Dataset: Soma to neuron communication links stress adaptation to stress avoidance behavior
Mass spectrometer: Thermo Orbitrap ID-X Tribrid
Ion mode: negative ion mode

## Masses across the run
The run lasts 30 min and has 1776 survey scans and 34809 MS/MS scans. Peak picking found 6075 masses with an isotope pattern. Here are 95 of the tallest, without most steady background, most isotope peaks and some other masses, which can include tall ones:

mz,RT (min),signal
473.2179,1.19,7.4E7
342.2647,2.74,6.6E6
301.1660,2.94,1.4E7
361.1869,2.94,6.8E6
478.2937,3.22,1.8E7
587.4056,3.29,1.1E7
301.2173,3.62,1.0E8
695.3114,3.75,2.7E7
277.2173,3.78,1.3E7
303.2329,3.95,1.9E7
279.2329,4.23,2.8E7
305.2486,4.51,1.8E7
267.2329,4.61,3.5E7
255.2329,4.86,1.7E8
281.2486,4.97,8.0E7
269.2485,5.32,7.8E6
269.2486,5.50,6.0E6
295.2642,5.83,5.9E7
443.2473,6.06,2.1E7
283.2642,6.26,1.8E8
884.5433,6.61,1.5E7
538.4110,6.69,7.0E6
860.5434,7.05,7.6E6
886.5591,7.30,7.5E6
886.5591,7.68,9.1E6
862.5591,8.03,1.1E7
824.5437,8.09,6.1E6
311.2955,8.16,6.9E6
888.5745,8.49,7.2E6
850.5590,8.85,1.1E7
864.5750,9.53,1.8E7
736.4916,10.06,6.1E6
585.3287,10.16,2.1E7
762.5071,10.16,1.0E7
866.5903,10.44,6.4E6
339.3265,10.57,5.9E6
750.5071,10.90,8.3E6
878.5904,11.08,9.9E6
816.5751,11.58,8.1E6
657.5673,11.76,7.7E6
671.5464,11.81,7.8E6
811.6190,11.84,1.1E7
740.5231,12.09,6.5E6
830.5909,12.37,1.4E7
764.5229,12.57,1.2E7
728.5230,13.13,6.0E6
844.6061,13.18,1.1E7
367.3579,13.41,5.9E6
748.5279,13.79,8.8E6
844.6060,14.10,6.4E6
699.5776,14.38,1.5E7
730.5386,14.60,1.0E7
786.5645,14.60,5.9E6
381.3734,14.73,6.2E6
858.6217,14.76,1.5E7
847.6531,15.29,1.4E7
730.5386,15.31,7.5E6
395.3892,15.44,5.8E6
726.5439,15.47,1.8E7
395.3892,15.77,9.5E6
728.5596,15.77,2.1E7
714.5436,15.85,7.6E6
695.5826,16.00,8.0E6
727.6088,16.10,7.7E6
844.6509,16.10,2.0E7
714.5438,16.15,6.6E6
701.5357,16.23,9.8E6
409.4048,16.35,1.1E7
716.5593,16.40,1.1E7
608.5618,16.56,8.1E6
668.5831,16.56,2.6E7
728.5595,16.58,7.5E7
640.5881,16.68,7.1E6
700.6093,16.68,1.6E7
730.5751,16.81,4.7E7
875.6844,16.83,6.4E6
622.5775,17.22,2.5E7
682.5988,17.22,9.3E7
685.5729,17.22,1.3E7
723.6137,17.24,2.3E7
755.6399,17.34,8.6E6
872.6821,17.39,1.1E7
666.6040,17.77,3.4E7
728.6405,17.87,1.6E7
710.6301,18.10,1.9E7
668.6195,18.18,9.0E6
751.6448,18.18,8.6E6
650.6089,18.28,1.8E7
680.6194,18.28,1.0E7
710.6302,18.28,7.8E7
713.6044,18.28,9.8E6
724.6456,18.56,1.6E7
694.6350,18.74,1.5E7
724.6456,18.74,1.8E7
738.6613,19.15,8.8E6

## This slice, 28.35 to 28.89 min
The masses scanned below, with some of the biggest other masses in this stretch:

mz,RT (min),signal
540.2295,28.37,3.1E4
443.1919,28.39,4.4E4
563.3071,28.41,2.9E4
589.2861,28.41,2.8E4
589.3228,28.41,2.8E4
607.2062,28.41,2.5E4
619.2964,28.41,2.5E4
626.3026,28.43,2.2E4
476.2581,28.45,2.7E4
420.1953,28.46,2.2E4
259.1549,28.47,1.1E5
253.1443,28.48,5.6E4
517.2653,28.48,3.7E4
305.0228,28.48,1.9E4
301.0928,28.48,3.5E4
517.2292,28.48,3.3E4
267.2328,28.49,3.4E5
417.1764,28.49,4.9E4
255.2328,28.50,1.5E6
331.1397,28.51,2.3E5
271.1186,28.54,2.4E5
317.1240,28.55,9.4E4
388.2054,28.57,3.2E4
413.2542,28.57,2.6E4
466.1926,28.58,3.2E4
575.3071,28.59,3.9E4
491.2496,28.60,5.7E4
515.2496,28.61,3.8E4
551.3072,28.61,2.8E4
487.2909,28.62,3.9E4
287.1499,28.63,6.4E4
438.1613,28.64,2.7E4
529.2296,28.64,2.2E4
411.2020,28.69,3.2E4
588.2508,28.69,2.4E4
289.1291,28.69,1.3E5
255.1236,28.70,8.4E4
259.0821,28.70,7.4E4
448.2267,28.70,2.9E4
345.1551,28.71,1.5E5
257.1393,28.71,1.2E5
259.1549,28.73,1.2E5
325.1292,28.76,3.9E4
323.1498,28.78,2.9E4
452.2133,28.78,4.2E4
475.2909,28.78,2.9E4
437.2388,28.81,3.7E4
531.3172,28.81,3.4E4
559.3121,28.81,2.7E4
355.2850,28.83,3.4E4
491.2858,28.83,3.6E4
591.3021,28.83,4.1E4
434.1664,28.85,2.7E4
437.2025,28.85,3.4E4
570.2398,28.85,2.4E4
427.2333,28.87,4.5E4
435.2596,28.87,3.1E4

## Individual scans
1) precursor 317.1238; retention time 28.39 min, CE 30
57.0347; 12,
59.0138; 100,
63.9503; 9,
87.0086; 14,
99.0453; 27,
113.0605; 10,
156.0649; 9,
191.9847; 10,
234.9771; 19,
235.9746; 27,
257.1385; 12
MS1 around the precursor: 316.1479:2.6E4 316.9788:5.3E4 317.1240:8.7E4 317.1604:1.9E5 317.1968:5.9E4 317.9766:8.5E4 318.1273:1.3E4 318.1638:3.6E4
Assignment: Ion formula probably C14H21O8-. This scan alone may not settle the call. The spectrum may be mixed.
Peaks:
  57.0347 C3H5O-
  59.0138 C2H3O2-
  87.0086 C3H3O3-
  99.0453 C5H7O2-
  113.0605 C6H9O2-

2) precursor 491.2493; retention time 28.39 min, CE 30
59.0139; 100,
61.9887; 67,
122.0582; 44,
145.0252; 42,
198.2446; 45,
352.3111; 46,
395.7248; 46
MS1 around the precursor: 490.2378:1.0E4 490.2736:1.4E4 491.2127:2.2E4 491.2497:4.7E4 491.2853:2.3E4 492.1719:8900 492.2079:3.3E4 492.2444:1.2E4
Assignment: Ion formula probably C23H39O11-. Another ion of the same compound would help confirm this. Much of the strong signal is not assigned to this ion. The spectrum may be mixed.

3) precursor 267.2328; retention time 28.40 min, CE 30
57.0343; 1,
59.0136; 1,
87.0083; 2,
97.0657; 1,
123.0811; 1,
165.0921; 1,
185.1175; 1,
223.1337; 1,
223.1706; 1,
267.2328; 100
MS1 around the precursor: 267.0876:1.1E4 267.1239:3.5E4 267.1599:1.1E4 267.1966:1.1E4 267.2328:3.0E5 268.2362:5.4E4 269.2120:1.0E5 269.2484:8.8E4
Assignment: C17H31O2-; most likely C17H32O2 as [M-H]-. No structure assigned.
Peaks:
  57.0343 C3H5O-
  59.0136 C2H3O2-
  97.0657 C6H9O-
  123.0811 C8H11O-
  223.1706 C14H23O2-
  267.2328 precursor

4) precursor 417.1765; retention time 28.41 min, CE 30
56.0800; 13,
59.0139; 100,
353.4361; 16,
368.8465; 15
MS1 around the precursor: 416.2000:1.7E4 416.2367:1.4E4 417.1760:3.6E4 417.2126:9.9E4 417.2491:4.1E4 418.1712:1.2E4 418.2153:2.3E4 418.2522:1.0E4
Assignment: The ion is C19H29O10-. This scan alone may not settle the call. The spectrum may be mixed.
Peaks:
  59.0139 C2H3O2-

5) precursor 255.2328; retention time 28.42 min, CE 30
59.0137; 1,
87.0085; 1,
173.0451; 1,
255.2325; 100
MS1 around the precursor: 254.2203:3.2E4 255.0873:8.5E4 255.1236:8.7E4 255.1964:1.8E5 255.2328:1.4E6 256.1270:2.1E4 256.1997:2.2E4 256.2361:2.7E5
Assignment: Ion formula probably C16H31O2-. This scan alone may not settle the call.

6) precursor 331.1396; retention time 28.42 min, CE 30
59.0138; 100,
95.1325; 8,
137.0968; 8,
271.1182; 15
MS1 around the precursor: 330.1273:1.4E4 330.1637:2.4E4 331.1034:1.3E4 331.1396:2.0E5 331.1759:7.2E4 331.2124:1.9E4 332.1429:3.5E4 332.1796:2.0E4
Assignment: The ion is C15H23O8-.
Peaks:
  59.0138 C2H3O2-
  137.0968 C9H13O-
  271.1182 C13H19O6-

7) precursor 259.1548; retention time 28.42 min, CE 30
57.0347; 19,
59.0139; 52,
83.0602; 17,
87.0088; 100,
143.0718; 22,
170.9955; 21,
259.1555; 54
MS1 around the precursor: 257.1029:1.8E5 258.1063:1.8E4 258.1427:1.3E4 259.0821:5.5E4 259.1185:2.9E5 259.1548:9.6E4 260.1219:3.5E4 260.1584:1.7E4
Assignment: The ion is C13H23O5-.
Peaks:
  57.0347 C3H5O-
  59.0139 C2H3O2-
  87.0088 C3H3O3-
  143.0718 C7H11O3-
  259.1555 precursor

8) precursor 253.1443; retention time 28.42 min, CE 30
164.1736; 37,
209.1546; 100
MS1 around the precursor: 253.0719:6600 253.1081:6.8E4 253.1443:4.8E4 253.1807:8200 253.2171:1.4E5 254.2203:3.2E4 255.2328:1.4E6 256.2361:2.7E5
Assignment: The ion is C14H21O4-. This scan alone may not settle the call. The spectrum may be mixed.
Peaks:
  209.1546 C13H21O2-

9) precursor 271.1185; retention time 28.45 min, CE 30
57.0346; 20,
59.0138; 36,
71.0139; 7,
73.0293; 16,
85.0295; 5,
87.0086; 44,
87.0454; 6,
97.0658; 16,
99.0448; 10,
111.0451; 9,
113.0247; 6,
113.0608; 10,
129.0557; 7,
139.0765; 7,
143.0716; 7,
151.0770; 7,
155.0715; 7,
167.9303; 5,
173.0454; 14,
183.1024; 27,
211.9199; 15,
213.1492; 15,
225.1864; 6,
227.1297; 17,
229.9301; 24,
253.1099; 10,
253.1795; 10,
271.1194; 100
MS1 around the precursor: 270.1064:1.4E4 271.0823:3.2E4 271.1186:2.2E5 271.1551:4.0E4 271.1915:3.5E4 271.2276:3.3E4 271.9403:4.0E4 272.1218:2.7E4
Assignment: The ion is C13H19O6-.
Peaks:
  57.0346 C3H5O-
  59.0138 C2H3O2-
  71.0139 C3H3O2-
  73.0293 C3H5O2-
  85.0295 C4H5O2-
  87.0086 C3H3O3-
  87.0454 C4H7O2-
  97.0658 C6H9O-
  99.0448 C5H7O2-
  111.0451 C6H7O2-
  113.0247 C5H5O3-
  113.0608 C6H9O2-
  129.0557 C6H9O3-
  139.0765 C8H11O2-
  143.0716 C7H11O3-
  151.0770 C9H11O2-
  155.0715 C8H11O3-
  173.0454 C7H9O5-
  183.1024 C10H15O3-
  227.1297 C12H19O4-
  271.1194 precursor

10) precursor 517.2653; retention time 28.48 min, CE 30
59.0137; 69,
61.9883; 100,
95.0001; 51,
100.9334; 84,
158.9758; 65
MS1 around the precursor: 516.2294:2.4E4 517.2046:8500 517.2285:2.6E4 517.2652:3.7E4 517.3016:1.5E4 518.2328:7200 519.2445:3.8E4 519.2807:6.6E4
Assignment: Ion formula probably C25H41O11-. Another ion of the same compound would help confirm this. Much of the strong signal is not assigned to this ion. The spectrum may be mixed.

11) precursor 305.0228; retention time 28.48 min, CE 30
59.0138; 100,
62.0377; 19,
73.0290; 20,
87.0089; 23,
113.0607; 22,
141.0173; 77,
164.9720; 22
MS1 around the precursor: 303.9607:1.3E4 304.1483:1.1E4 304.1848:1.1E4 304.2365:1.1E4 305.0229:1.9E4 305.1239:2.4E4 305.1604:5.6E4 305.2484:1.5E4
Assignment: No confident match or formula. The spectrum may be mixed.

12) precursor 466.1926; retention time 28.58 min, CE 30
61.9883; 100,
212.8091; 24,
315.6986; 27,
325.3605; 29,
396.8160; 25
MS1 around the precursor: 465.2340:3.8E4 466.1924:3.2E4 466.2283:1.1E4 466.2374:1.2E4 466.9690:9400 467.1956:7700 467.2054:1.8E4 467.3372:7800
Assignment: Ranked ion formulas (unconfirmed): C19H32NO12-, score 0.19.

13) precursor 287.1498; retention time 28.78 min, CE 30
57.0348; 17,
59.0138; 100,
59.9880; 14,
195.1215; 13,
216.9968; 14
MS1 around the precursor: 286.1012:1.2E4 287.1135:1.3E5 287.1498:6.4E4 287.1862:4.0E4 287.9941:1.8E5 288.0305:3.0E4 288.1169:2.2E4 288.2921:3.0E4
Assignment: The ion is C14H23O6-.
Peaks:
  57.0348 C3H5O-
  59.0138 C2H3O2-

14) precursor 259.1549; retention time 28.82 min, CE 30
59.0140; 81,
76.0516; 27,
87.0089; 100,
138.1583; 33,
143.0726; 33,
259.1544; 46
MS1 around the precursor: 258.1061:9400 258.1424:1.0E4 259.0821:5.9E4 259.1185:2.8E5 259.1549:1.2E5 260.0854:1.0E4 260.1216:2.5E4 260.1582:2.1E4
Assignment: The ion is C13H23O5-.
Peaks:
  59.0140 C2H3O2-
  87.0089 C3H3O3-
  259.1544 precursor

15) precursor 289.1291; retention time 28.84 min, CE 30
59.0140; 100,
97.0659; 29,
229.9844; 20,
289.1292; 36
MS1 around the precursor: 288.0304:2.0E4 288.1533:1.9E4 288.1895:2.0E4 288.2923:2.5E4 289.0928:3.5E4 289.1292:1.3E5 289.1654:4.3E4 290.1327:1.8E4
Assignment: The ion is C13H21O7-.
Peaks:
  59.0140 C2H3O2-
  97.0659 C6H9O-
  289.1292 precursor

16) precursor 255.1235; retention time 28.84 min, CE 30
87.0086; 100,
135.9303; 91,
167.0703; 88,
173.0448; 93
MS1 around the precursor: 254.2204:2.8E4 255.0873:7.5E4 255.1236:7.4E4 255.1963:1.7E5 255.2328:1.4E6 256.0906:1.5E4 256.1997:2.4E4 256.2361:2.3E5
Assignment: The ion is C13H19O5-.
Peaks:
  87.0086 C3H3O3-
  173.0448 C7H9O5-

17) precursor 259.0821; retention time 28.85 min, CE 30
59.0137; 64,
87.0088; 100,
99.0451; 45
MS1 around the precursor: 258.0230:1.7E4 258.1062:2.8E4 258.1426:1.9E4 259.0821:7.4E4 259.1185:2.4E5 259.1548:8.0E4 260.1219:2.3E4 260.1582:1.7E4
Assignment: The ion is C11H15O7-.
Peaks:
  59.0137 C2H3O2-
  87.0088 C3H3O3-
  99.0451 C5H7O2-

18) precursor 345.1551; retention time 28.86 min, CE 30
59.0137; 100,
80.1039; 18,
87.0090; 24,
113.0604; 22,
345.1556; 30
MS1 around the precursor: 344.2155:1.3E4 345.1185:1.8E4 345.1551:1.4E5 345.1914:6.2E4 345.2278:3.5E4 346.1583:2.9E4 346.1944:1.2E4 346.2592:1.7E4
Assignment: The ion is C16H25O8-.
Peaks:
  59.0137 C2H3O2-
  87.0090 C3H3O3-
  113.0604 C6H9O2-
  345.1556 precursor

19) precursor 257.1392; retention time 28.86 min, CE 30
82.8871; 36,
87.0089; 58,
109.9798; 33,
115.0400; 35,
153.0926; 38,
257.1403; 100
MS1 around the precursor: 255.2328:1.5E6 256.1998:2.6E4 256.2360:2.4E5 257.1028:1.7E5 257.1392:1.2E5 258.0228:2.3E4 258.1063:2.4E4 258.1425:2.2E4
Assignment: The ion is C13H21O5-.
Peaks:
  87.0089 C3H3O3-
  115.0400 C5H7O3-
  153.0926 C9H13O2-
  257.1403 precursor

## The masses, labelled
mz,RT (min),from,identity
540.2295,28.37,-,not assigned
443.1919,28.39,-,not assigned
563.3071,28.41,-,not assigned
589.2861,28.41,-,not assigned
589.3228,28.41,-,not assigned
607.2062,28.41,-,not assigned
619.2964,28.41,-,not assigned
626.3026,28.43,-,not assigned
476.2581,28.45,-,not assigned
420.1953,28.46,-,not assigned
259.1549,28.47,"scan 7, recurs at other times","C13H23O5- (perhaps background, or a peak's tail)"
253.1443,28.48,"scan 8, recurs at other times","probably C14H21O4- (the spectrum may be mixed) (perhaps background, or a peak's tail)"
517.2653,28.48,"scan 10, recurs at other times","tentatively C25H41O11- (the spectrum may be mixed) (perhaps background, or a peak's tail)"
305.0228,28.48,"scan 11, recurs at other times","not assigned (perhaps background, or a peak's tail)"
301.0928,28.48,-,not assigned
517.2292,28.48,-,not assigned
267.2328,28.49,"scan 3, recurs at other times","probably C17H32O2 [M-H]- (perhaps background, or a peak's tail)"
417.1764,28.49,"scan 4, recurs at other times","probably C19H29O10- (the spectrum may be mixed) (perhaps background, or a peak's tail)"
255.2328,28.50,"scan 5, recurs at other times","tentatively C16H31O2- (perhaps background, or a peak's tail)"
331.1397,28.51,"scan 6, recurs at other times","C15H23O8- (perhaps background, or a peak's tail)"
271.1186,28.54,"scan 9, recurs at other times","C13H19O6- (perhaps background, or a peak's tail)"
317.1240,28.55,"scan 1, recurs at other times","tentatively C14H21O8- (the spectrum may be mixed) (perhaps background, or a peak's tail)"
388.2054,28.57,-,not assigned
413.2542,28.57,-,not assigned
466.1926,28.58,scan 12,not assigned
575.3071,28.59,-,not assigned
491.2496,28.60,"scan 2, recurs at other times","tentatively C23H39O11- (the spectrum may be mixed) (perhaps background, or a peak's tail)"
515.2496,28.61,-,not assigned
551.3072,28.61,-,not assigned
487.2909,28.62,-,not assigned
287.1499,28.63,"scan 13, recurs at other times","C14H23O6- (perhaps background, or a peak's tail)"
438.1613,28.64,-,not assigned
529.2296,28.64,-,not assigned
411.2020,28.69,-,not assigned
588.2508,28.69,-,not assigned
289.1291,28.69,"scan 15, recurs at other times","C13H21O7- (perhaps background, or a peak's tail)"
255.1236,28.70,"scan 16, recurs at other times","C13H19O5- (perhaps background, or a peak's tail)"
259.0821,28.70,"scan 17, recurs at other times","C11H15O7- (perhaps background, or a peak's tail)"
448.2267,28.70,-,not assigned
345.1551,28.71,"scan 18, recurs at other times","C16H25O8- (perhaps background, or a peak's tail)"
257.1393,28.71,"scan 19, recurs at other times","C13H21O5- (perhaps background, or a peak's tail)"
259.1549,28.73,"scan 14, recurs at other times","C13H23O5- (perhaps background, or a peak's tail)"
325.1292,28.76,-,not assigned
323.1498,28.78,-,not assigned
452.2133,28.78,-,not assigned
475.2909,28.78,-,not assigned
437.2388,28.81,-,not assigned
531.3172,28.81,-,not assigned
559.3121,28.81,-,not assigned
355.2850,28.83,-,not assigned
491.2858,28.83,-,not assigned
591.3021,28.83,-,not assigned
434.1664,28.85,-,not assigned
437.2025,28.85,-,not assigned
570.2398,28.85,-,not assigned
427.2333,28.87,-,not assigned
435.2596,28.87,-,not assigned